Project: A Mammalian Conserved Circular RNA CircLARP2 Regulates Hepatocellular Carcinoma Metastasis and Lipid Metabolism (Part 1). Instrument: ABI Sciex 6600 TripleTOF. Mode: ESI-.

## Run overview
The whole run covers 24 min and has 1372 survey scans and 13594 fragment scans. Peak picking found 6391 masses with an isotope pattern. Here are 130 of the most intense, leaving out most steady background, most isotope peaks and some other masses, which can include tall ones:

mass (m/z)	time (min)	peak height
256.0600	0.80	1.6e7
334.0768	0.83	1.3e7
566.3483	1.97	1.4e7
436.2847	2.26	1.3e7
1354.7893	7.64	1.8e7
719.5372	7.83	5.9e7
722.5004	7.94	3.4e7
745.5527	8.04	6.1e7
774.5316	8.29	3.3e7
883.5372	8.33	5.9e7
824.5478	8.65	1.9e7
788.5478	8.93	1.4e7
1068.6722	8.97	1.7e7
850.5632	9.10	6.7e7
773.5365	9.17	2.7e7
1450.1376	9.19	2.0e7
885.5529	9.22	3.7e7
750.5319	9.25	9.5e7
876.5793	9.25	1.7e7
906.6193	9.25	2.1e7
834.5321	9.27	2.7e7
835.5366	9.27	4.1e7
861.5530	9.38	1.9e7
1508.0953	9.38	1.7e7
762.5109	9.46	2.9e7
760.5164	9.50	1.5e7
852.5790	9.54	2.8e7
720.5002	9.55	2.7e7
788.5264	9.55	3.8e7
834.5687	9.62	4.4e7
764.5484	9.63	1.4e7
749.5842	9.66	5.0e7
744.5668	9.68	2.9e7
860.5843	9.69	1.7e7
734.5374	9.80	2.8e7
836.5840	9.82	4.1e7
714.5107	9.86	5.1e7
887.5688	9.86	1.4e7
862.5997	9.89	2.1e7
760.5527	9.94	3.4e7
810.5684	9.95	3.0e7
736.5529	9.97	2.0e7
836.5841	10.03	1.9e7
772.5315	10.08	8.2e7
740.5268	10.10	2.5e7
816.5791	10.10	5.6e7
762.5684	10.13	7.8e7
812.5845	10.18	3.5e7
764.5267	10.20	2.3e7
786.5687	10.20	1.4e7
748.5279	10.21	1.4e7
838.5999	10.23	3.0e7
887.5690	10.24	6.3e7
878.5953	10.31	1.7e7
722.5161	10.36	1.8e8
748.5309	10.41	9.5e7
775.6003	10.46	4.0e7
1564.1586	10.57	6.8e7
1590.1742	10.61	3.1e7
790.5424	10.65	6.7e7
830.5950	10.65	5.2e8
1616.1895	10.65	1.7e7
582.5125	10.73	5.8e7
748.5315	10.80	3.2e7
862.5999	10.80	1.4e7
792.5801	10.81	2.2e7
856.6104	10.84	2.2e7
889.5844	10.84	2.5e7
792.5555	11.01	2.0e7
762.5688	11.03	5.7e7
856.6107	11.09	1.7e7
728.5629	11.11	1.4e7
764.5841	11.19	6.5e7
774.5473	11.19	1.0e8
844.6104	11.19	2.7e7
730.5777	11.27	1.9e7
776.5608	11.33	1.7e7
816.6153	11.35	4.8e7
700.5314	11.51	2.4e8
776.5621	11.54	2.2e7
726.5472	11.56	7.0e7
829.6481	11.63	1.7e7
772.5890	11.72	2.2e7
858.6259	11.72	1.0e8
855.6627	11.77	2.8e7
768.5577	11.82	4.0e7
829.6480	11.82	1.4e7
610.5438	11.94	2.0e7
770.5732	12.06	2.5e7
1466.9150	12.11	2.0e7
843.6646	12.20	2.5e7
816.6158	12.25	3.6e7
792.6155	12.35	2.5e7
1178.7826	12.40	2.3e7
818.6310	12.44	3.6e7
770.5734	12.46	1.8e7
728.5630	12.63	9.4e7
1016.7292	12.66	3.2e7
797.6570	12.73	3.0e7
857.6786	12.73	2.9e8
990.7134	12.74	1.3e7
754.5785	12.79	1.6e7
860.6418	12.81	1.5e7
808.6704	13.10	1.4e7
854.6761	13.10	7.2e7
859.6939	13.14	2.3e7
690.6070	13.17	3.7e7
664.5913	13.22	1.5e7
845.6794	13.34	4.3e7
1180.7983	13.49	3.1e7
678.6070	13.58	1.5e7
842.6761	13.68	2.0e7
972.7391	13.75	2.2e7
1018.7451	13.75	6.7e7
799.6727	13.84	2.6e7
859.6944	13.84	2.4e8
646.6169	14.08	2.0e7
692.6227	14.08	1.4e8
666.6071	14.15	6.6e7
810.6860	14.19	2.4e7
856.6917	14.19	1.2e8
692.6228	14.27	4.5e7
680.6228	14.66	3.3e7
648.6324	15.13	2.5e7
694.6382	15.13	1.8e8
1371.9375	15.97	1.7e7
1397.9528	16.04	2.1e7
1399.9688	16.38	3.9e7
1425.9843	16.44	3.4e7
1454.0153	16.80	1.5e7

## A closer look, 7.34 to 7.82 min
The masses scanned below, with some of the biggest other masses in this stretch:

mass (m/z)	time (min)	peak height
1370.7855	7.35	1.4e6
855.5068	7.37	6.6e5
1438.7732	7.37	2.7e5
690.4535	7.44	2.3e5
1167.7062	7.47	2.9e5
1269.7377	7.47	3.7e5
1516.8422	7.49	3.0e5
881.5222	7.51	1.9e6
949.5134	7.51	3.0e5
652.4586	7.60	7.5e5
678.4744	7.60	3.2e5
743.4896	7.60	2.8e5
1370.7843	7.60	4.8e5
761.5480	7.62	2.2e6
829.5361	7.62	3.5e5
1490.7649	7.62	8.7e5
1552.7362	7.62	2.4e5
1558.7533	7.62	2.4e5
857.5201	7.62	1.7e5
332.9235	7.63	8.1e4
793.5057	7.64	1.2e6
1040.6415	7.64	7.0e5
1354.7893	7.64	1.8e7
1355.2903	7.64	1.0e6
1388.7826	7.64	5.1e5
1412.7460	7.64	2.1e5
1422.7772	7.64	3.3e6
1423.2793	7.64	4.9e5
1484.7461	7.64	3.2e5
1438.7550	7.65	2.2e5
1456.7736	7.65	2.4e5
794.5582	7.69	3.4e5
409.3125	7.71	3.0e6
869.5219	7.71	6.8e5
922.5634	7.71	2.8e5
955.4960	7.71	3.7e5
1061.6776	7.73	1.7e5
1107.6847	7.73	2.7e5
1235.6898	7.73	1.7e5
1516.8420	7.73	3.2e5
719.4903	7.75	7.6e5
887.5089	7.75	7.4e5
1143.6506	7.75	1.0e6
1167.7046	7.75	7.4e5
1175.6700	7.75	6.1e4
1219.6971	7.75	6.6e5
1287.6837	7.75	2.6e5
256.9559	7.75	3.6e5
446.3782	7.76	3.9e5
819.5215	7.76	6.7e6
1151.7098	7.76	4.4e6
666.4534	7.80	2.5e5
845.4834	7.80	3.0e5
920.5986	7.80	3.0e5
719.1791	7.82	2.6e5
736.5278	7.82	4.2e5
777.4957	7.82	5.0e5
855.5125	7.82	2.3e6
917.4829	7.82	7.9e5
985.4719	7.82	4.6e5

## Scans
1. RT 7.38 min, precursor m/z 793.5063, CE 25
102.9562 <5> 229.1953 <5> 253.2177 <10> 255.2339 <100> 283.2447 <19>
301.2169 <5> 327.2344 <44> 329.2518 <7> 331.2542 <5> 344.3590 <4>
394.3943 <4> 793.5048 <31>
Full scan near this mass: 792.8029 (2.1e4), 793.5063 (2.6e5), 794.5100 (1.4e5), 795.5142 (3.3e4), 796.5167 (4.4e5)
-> The ion is C44H74O10P-. Estimated probability 1.00. Class: Glycerophospholipids.
Assigned peaks: 793.5048 C44H74O10P- (precursor); 327.2344 C22H31O2-; 283.2447 C21H31-; 255.2339 C16H31O2-; 253.2177 C16H29O2-

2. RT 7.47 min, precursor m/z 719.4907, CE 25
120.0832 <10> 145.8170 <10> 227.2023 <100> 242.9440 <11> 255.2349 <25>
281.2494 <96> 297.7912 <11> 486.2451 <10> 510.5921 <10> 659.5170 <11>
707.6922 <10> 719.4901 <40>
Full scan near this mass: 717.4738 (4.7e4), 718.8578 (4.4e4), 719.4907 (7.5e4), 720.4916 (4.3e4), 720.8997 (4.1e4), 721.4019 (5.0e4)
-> Likely formula C38H73O10P ([M-H]-, ion C38H72O10P-). Estimated probability 0.91. Class: Glycerophospholipids. This scan alone may not settle the call.
Assigned peaks: 719.4901 C38H72O10P- (precursor); 281.2494 C18H33O2-; 227.2023 C14H27O2-

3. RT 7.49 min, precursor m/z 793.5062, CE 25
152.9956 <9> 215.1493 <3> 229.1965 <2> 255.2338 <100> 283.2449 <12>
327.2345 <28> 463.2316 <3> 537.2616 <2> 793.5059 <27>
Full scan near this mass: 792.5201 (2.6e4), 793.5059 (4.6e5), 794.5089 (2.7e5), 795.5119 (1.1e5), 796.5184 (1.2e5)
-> [M-H]- of PG 16:0_22:6, C44H75O10P (rule-based lipid annotation).
Assigned peaks: 793.5059 C44H74O10P- (precursor); 327.2345 C22H31O2-; 283.2449 C21H31-; 255.2338 C16H31O2-; 152.9956 C3H6O5P-

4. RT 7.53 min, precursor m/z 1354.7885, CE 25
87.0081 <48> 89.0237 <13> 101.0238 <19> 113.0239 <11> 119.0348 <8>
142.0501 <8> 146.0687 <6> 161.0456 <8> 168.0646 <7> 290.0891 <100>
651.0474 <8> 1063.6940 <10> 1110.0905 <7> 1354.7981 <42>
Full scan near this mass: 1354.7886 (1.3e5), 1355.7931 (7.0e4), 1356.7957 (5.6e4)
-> Tentatively CCCCCCCCCCCCCC=CC(O)C(COC1OC(CO)C(OC2OC(CO)C(OC3OC(COC4(C(=O)O)CC(O)C(NC(C)=O)C(C(O)C(O)CO)O4)C(O)C(O)C3NC(C)=O)C(O)C2O)C(O)C1O)NC(=O)CCCCCCCCCCCCCCC or a related isomer (C65H117N3O26, [M-H]-). Estimated probability 0.53. Class: Sphingolipids.
Assigned peaks: 1354.7981 C65H116N3O26- (precursor); 1063.6940 C54H99N2O18-; 290.0891 C11H16NO8-; 161.0456 C6H9O5-; 119.0348 C4H7O4-; 113.0239 C5H5O3-; 101.0238 C4H5O3-

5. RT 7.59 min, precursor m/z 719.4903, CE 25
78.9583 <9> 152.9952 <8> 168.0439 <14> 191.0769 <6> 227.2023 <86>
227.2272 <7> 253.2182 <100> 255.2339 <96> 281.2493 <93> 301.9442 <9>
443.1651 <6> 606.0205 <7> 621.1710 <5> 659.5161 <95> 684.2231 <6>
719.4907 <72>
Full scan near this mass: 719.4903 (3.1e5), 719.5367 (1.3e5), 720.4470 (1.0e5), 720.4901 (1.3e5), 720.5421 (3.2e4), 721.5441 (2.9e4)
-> Lipid: PG 32:1 (C38H73O10P, [M-H]-). Sum composition; the individual chains are not resolved.
Assigned peaks: 719.4907 C38H72O10P- (precursor); 281.2493 C18H33O2-; 255.2339 C16H31O2-; 253.2182 C16H29O2-; 227.2023 C14H27O2-; 168.0439 C8H8O4-•

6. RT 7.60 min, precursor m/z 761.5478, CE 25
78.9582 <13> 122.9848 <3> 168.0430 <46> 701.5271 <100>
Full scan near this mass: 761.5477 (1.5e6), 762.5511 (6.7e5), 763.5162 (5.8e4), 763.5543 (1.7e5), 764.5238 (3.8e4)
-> Likely formula C39H77N2O7P ([M+HCOO]-, ion C40H78N2O9P-). Estimated probability 0.97. Class: Sphingolipids.
Assigned peaks: 701.5271 C38H74N2O7P- (C2H4O2 lost); 168.0430 C4H11NO4P-

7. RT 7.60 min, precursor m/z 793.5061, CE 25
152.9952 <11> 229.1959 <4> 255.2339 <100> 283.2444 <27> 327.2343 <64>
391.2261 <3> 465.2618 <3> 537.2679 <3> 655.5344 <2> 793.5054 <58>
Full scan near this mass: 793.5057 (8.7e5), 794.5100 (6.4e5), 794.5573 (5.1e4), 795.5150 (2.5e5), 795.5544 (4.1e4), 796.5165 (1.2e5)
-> The fragments point to phosphatidylglycerol (or its isomer BMP): PG 16:0_22:6, C44H75O10P, [M-H]-.
Assigned peaks: 793.5054 C44H74O10P- (precursor); 327.2343 C22H31O2-; 283.2444 C21H31-; 255.2339 C16H31O2-

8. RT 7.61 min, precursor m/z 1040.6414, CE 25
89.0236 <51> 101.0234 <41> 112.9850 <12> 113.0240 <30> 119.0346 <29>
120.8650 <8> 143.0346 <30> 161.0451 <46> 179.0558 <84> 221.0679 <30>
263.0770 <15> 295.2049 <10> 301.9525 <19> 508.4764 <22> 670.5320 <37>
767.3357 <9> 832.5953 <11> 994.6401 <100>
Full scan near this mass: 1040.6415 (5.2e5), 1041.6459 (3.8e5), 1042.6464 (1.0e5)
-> Best ion formula, uncertain: C51H94NO20-. This scan alone may not settle the call. Estimated probability 0.70.
Assigned peaks: 832.5953 C48H82NO10-; 508.4764 C32H62NO3-; 221.0679 C8H13O7-; 179.0558 C6H11O6-; 161.0451 C6H9O5-; 143.0346 C6H7O4-; 119.0346 C4H7O4-; 113.0240 C5H5O3-

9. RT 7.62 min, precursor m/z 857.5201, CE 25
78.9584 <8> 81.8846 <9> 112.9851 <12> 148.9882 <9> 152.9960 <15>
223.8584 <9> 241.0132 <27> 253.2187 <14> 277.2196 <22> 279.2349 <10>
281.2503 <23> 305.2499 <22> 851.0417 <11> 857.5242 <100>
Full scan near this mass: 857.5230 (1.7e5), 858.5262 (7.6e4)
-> PI 36:4, C45H79O13P, [M-H]-; phosphatidylinositol by its class-specific fragments.
Assigned peaks: 857.5242 C45H78O13P- (precursor); 305.2499 C20H33O2-; 281.2503 C18H33O2-; 253.2187 C16H29O2-; 241.0132 C6H10O8P-; 152.9960 C3H6O5P-; 78.9584 O3P-

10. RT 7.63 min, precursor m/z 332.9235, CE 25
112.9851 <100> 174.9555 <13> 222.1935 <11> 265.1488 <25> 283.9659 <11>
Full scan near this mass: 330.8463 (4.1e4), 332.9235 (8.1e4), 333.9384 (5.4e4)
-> Likely inorganic or metal-containing ion. Estimated probability 0.65.

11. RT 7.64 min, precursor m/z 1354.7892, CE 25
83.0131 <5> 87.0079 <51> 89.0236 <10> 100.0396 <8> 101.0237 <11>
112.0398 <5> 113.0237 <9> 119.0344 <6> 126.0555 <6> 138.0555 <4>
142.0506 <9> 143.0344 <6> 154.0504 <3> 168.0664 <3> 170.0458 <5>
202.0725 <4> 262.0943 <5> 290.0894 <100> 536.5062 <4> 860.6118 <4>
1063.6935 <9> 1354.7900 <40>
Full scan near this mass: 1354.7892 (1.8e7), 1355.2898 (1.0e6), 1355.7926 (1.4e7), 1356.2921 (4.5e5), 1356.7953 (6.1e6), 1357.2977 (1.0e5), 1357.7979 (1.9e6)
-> Tentatively CCCCCCCCCCCCCC=CC(O)C(COC1OC(CO)C(OC2OC(CO)C(OC3OC(COC4(C(=O)O)CC(O)C(NC(C)=O)C(C(O)C(O)CO)O4)C(O)C(O)C3NC(C)=O)C(O)C2O)C(O)C1O)NC(=O)CCCCCCCCCCCCCCC or a related isomer (C65H117N3O26, [M-H]-). Estimated probability 0.53. Class: Sphingolipids.
Assigned peaks: 1354.7900 C65H116N3O26- (precursor); 1063.6935 C54H99N2O18-; 860.6118 C46H86NO13-; 290.0894 C11H16NO8-; 262.0943 C10H16NO7-; 170.0458 C7H8NO4-; 142.0506 C6H8NO3-; 126.0555 C6H8NO2-; 112.0398 C5H6NO2-

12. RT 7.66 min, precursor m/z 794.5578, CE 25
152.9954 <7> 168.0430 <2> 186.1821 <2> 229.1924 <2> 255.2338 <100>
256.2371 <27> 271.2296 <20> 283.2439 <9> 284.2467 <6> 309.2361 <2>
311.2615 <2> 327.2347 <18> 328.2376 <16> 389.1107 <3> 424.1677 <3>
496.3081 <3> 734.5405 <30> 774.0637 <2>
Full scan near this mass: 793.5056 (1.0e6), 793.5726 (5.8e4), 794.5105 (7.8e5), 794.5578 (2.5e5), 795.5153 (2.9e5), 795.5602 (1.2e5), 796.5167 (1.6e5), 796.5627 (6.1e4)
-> A weak lead: PC 32:0;O, C40H80NO9P, [M+HCOO]-. Estimated probability 0.51. The spectrum may be mixed.
Assigned peaks: 327.2347 C22H31O2-; 283.2439 C21H31-; 271.2296 C16H31O3-; 255.2338 C16H31O2-; 152.9954 C3H6O5P-

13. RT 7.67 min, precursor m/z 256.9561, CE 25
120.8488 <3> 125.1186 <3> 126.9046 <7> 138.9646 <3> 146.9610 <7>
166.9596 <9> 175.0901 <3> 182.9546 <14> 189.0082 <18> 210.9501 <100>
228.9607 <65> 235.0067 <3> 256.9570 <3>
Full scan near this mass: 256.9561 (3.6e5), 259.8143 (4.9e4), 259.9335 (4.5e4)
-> Likely inorganic or metal-containing ion. Estimated probability 0.80.

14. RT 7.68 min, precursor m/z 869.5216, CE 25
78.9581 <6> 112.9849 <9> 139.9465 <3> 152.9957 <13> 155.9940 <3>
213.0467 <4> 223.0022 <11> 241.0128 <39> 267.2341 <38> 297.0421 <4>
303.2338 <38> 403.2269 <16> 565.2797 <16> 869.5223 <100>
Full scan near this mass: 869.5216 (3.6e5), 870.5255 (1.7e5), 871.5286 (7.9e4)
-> phosphatidylinositol; PI 17:1_20:4; C46H79O13P; [M-H]-.
Assigned peaks: 869.5223 C46H78O13P- (precursor); 565.2797 C26H46O11P-; 403.2269 C20H36O6P-; 303.2338 C20H31O2-; 297.0421 C16H9O6-; 267.2341 C17H31O2-; 241.0128 C6H10O8P-; 223.0022 C6H8O7P-; 152.9957 C3H6O5P-

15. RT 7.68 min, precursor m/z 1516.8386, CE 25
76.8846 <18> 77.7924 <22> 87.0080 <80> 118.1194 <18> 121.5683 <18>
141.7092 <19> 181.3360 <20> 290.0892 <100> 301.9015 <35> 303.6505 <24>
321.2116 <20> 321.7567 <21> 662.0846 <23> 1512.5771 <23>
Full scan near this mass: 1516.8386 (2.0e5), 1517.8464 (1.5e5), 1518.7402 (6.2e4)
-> Best ion formula, uncertain: C71H126N3O31-. This scan alone may not settle the call. Some main peaks are unassigned, so the spectrum may be mixed.

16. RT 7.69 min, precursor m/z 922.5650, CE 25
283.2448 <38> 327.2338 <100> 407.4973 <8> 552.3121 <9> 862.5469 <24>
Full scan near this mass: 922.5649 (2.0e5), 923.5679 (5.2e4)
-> phosphatidylcholine; PC 22:6_22:6; C52H80NO8P; [M+HCOO]-.
Assigned peaks: 327.2338 C22H31O2-; 283.2448 C21H31-

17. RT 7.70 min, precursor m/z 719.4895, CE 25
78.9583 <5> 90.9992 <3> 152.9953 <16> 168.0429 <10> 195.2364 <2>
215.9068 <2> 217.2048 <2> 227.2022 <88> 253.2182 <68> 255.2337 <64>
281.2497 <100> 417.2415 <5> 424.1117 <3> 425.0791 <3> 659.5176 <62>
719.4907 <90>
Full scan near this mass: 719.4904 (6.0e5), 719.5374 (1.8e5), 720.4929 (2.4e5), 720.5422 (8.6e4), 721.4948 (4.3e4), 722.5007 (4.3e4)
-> Lipid: PG 32:1 (C38H73O10P, [M-H]-).
Assigned peaks: 719.4907 C38H72O10P- (precursor); 417.2415 C21H38O6P-; 281.2497 C18H33O2-; 255.2337 C16H31O2-; 253.2182 C16H29O2-; 227.2022 C14H27O2-; 152.9953 C3H6O5P-

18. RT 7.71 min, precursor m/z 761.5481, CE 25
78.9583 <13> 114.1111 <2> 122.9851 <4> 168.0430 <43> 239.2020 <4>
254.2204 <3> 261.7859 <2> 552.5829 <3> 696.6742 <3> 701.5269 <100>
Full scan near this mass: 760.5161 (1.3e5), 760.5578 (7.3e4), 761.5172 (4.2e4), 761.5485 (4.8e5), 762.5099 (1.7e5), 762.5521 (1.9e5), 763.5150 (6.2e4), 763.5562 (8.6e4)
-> Likely formula C39H77N2O7P ([M+HCOO]-, ion C40H78N2O9P-). Estimated probability 0.97. Class: Sphingolipids.
Assigned peaks: 701.5269 C38H74N2O7P- (C2H4O2 lost); 168.0430 C4H11NO4P-; 78.9583 O3P-

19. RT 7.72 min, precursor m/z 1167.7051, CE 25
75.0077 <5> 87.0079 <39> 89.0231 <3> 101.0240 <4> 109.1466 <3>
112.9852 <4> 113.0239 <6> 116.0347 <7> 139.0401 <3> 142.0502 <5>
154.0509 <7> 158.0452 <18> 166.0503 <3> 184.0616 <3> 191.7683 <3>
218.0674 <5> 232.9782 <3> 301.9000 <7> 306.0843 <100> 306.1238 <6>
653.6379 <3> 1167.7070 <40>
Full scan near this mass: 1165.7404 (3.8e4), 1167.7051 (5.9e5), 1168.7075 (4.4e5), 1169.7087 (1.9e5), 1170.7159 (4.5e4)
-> Tentatively CCCCCCCCCCCCCC=CC(O)C(COC1OC(CO)C(OC2OC(CO)C(O)C(OC3(C(=O)O)CC(O)C(NC(=O)CO)C(C(O)C(O)CO)O3)C2O)C(O)C1O)NC(=O)CCCCCCCCCCCCCCC or a related isomer (C57H104N2O22, [M-H]-). Estimated probability 0.52.
Structure candidates for C57H104N2O22 [M-H]-, most likely first: 0.43 CCCCCCCCCCCCCC=CC(O)C(COC1OC(CO)C(OC2OC(CO)C(O)C(OC3(C(=O)O)CC(O)C(NC(=O)CO)C(C(O)C(O)CO)O3)C2O)C(O)C1O)NC(=O)CCCCCCCCCCCCCCC; 0.57 other
Assigned peaks: 1167.7070 C57H103N2O22- (precursor); 306.0843 C11H16NO9-; 218.0674 C8H12NO6-; 154.0509 C7H8NO3-; 116.0347 C4H6NO3-; 113.0239 C5H5O3-; 101.0240 C4H5O3-

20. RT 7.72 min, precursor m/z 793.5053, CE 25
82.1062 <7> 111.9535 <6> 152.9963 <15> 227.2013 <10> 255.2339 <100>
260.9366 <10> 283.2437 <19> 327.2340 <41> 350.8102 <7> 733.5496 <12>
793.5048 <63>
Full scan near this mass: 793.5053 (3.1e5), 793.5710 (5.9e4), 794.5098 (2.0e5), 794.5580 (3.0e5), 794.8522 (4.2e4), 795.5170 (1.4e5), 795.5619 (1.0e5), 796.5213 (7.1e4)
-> Lipid: PG 16:0_22:6 (C44H75O10P, [M-H]-). Double-bond positions are not determined.
Assigned peaks: 793.5048 C44H74O10P- (precursor); 327.2340 C22H31O2-; 283.2437 C21H31-; 255.2339 C16H31O2-; 152.9963 C3H6O5P-

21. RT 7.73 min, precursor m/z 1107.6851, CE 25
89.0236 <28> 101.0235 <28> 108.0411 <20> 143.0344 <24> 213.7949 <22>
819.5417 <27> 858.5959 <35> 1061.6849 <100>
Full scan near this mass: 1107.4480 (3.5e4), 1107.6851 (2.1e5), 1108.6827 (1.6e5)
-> Best ion formula, uncertain: C55H99N2O20-. This ion alone may not settle the call.

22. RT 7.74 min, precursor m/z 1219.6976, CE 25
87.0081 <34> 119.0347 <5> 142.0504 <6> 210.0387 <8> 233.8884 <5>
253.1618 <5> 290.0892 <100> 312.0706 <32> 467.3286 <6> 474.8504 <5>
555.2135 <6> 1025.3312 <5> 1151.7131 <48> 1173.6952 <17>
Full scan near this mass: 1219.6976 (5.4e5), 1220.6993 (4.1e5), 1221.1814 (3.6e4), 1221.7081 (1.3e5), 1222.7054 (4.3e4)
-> Tentatively GM3 d18:0/16:1, CCCCCCC=CCCCCCCCC(=O)NC(COC1OC(CO)C(OC2OC(CO)C(O)C(OC3(C(=O)O)CC(O)C(NC(C)=O)C(C(O)C(O)CO)O3)C2O)C(O)C1O)C(O)CCCCCCCCCCCCCCC or a related isomer (C57H104N2O21, [M-H+HCOONa]-). Estimated probability 0.52. Class: Sphingolipids. This ion alone may not settle the call.
Assigned peaks: 467.3286 C29H43N2O3-; 312.0706 C11H15NNaO8-; 290.0892 C11H16NO8-; 210.0387 C7H9NNaO5-; 142.0504 C6H8NO3-; 119.0347 C4H7O4-; 87.0081 C3H3O3-

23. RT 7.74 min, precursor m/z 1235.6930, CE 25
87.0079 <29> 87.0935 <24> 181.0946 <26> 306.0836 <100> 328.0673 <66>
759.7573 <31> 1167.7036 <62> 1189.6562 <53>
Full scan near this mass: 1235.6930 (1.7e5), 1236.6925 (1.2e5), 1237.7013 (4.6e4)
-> Elutes with scan 19, and the two masses fit one molecule, C57H104N2O22, as [M-H]- there and [M-H+HCOONa]- here. The ion is then C58H104N2NaO24-.

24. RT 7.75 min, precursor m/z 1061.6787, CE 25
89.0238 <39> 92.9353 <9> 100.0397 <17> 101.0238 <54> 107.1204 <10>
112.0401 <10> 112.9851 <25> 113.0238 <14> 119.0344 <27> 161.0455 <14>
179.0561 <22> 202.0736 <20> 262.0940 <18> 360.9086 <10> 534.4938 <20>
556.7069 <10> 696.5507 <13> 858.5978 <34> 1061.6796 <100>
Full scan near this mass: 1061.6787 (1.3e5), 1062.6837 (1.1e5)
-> Appears at about the same time as scan 21, and the two masses fit one molecule, C54H98N2O18, as [M+HCOO]- there and [M-H]- here. That would make the ion C54H97N2O18-.
Structure candidates for C54H98N2O18 [M-H]-, most likely first: 0.13 GA2 d18:1/16:1, CCCCCCC=CCCCCCCCC(=O)NC(COC1OC(CO)C(OC2OC(CO)C(OC3OC(CO)C(O)C(O)C3NC(C)=O)C(O)C2O)C(O)C1O)C(O)C=CCCCCCCCCCCCCC; 0.87 other
Assigned peaks: 1061.6796 C54H97N2O18- (precursor); 858.5978 C46H84NO13-; 262.0940 C10H16NO7-; 202.0736 C8H12NO5-; 179.0561 C6H11O6-; 161.0455 C6H9O5-; 119.0344 C4H7O4-; 113.0238 C5H5O3-; 112.0401 C5H6NO2-; 101.0238 C4H5O3-; 89.0238 C3H5O3-

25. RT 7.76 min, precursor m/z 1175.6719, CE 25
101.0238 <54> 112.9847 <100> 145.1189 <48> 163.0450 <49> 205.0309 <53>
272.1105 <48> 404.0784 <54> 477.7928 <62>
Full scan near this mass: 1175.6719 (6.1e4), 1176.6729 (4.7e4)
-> Comes out with scan 24, and the two masses fit one molecule, C54H98N2O18, as [M-H]- there and [M+CF3COO]- here. So this ion is probably C56H98F3N2O20-.
Assigned peaks: 404.0784 C22H14NO7-; 101.0238 C4H5O3-

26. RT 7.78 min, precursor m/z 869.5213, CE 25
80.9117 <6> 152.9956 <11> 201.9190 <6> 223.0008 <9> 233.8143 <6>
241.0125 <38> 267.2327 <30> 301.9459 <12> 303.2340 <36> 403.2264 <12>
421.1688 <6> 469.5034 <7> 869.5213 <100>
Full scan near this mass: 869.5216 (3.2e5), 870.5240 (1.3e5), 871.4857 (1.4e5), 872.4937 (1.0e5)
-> [M-H]- of PI 17:1_20:4, C46H79O13P (rule-based lipid annotation).
Assigned peaks: 869.5213 C46H78O13P- (precursor); 403.2264 C20H36O6P-; 303.2340 C20H31O2-; 241.0125 C6H10O8P-; 152.9956 C3H6O5P-

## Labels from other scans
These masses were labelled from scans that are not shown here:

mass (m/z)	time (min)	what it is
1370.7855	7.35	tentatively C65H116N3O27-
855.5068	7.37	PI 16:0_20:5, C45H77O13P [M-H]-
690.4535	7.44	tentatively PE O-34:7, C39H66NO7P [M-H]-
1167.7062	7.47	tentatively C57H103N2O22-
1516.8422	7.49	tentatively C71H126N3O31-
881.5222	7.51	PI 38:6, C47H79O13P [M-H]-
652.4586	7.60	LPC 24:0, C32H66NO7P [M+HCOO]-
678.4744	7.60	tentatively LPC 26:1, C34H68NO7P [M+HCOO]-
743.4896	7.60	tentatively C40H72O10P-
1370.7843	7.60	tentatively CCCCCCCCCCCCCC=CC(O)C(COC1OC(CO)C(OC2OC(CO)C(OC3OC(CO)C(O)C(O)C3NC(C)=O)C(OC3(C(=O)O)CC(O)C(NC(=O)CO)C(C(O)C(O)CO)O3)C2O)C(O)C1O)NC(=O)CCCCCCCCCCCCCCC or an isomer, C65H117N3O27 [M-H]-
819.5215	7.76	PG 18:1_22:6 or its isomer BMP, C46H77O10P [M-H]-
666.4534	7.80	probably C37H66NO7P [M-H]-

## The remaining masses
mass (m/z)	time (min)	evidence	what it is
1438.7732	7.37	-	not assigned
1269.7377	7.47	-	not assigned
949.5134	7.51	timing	probably [M-H+HCOONa]- of the molecule that gives 881.5222 (PI 38:6)
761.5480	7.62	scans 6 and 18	probably C39H77N2O7P [M+HCOO]-
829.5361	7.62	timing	probably [M+HCOO+HCOONa]- of the molecule that gives 761.5480 (C39H77N2O7P)
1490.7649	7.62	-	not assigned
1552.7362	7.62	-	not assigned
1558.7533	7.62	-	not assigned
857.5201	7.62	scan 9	PI 36:4, C45H79O13P [M-H]-
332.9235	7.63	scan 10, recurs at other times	probably an inorganic or metal-containing ion (perhaps background, or a peak's tail)
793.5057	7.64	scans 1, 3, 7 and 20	PG 16:0_22:6 or its isomer BMP, C44H75O10P [M-H]-
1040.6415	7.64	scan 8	tentatively C51H94NO20-
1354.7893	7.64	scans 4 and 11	tentatively CCCCCCCCCCCCCC=CC(O)C(COC1OC(CO)C(OC2OC(CO)C(OC3OC(COC4(C(=O)O)CC(O)C(NC(C)=O)C(C(O)C(O)CO)O4)C(O)C(O)C3NC(C)=O)C(O)C2O)C(O)C1O)NC(=O)CCCCCCCCCCCCCCC or an isomer, C65H117N3O26 [M-H]-
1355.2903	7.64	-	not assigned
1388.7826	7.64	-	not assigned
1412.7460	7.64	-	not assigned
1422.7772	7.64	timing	probably [M-H+HCOONa]- of the molecule that gives 1354.7893 (C65H117N3O26)
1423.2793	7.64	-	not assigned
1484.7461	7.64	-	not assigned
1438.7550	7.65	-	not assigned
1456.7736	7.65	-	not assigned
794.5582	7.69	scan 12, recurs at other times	tentatively PC 32:0;O, C40H80NO9P [M+HCOO]- (the spectrum may be mixed) (perhaps background, or a peak's tail)
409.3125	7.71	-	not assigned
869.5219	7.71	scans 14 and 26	PI 17:1_20:4, C46H79O13P [M-H]-
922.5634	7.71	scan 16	PC 22:6_22:6, C52H80NO8P [M+HCOO]-
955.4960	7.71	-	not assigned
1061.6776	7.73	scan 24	probably C54H98N2O18 [M-H]-
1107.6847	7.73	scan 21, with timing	probably [M+HCOO]- of the molecule that gives 1061.6776 (C54H98N2O18)
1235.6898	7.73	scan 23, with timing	probably [M-H+HCOONa]- of the molecule that gives 1167.7046 (C57H104N2O22)
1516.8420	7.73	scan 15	tentatively C71H126N3O31- (the spectrum may be mixed)
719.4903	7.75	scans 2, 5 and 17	PG 32:1 or its isomer BMP, C38H73O10P [M-H]-
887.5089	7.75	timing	probably [M-H+HCOONa]- of the molecule that gives 819.5215 (PG 18:1_22:6 or its isomer BMP)
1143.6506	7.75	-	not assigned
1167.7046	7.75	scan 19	tentatively CCCCCCCCCCCCCC=CC(O)C(COC1OC(CO)C(OC2OC(CO)C(O)C(OC3(C(=O)O)CC(O)C(NC(=O)CO)C(C(O)C(O)CO)O3)C2O)C(O)C1O)NC(=O)CCCCCCCCCCCCCCC or an isomer, C57H104N2O22 [M-H]-
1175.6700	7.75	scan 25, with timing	probably [M+CF3COO]- of the molecule that gives 1061.6776 (C54H98N2O18)
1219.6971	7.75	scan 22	tentatively GM3 d18:0/16:1 or an isomer, C57H104N2O21 [M-H+HCOONa]-
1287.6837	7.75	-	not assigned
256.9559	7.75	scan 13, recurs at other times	probably an inorganic or metal-containing ion (perhaps background, or a peak's tail)
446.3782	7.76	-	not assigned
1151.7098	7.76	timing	probably [M-H]- of the molecule that gives 1219.6971 (tentatively GM3 d18:0/16:1 or an isomer)
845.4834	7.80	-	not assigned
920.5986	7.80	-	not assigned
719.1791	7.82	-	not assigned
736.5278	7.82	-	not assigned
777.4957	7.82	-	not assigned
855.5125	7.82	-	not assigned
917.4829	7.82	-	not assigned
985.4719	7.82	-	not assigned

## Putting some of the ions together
- At 7.51 min, 2 masses probably come from one molecule, PI 38:6 (C47H79O13P): 881.5222 [M-H]- and 949.5134 [M-H+HCOONa]-.
- At 7.62 min, 2 masses probably come from one molecule, C39H77N2O7P: 761.5480 [M+HCOO]- and 829.5361 [M+HCOO+HCOONa]-.
- At 7.64 min, 2 masses probably come from one molecule, tentatively CCCCCCCCCCCCCC=CC(O)C(COC1OC(CO)C(OC2OC(CO)C(OC3OC(COC4(C(=O)O)CC(O)C(NC(C)=O)C(C(O)C(O)CO)O4)C(O)C(O)C3NC(C)=O)C(O)C2O)C(O)C1O)NC(=O)CCCCCCCCCCCCCCC or an isomer (C65H117N3O26): 1354.7893 [M-H]- and 1422.7772 [M-H+HCOONa]-.
- At 7.73 min, 3 masses probably come from one molecule, C54H98N2O18: 1061.6776 [M-H]-, 1107.6847 [M+HCOO]- and 1175.6700 [M+CF3COO]-.
- At 7.75 min, 2 masses probably come from one molecule, tentatively CCCCCCCCCCCCCC=CC(O)C(COC1OC(CO)C(OC2OC(CO)C(O)C(OC3(C(=O)O)CC(O)C(NC(=O)CO)C(C(O)C(O)CO)O3)C2O)C(O)C1O)NC(=O)CCCCCCCCCCCCCCC or an isomer (C57H104N2O22): 1167.7046 [M-H]- and 1235.6898 [M-H+HCOONa]-.
- At 7.75 min, 2 masses probably come from one molecule, tentatively GM3 d18:0/16:1 or an isomer (C57H104N2O21): 1219.6971 [M-H+HCOONa]- and 1151.7098 [M-H]-.
- At 7.76 min, 2 masses probably come from one molecule, PG 18:1_22:6 or its isomer BMP (C46H77O10P): 819.5215 [M-H]- and 887.5089 [M-H+HCOONa]-.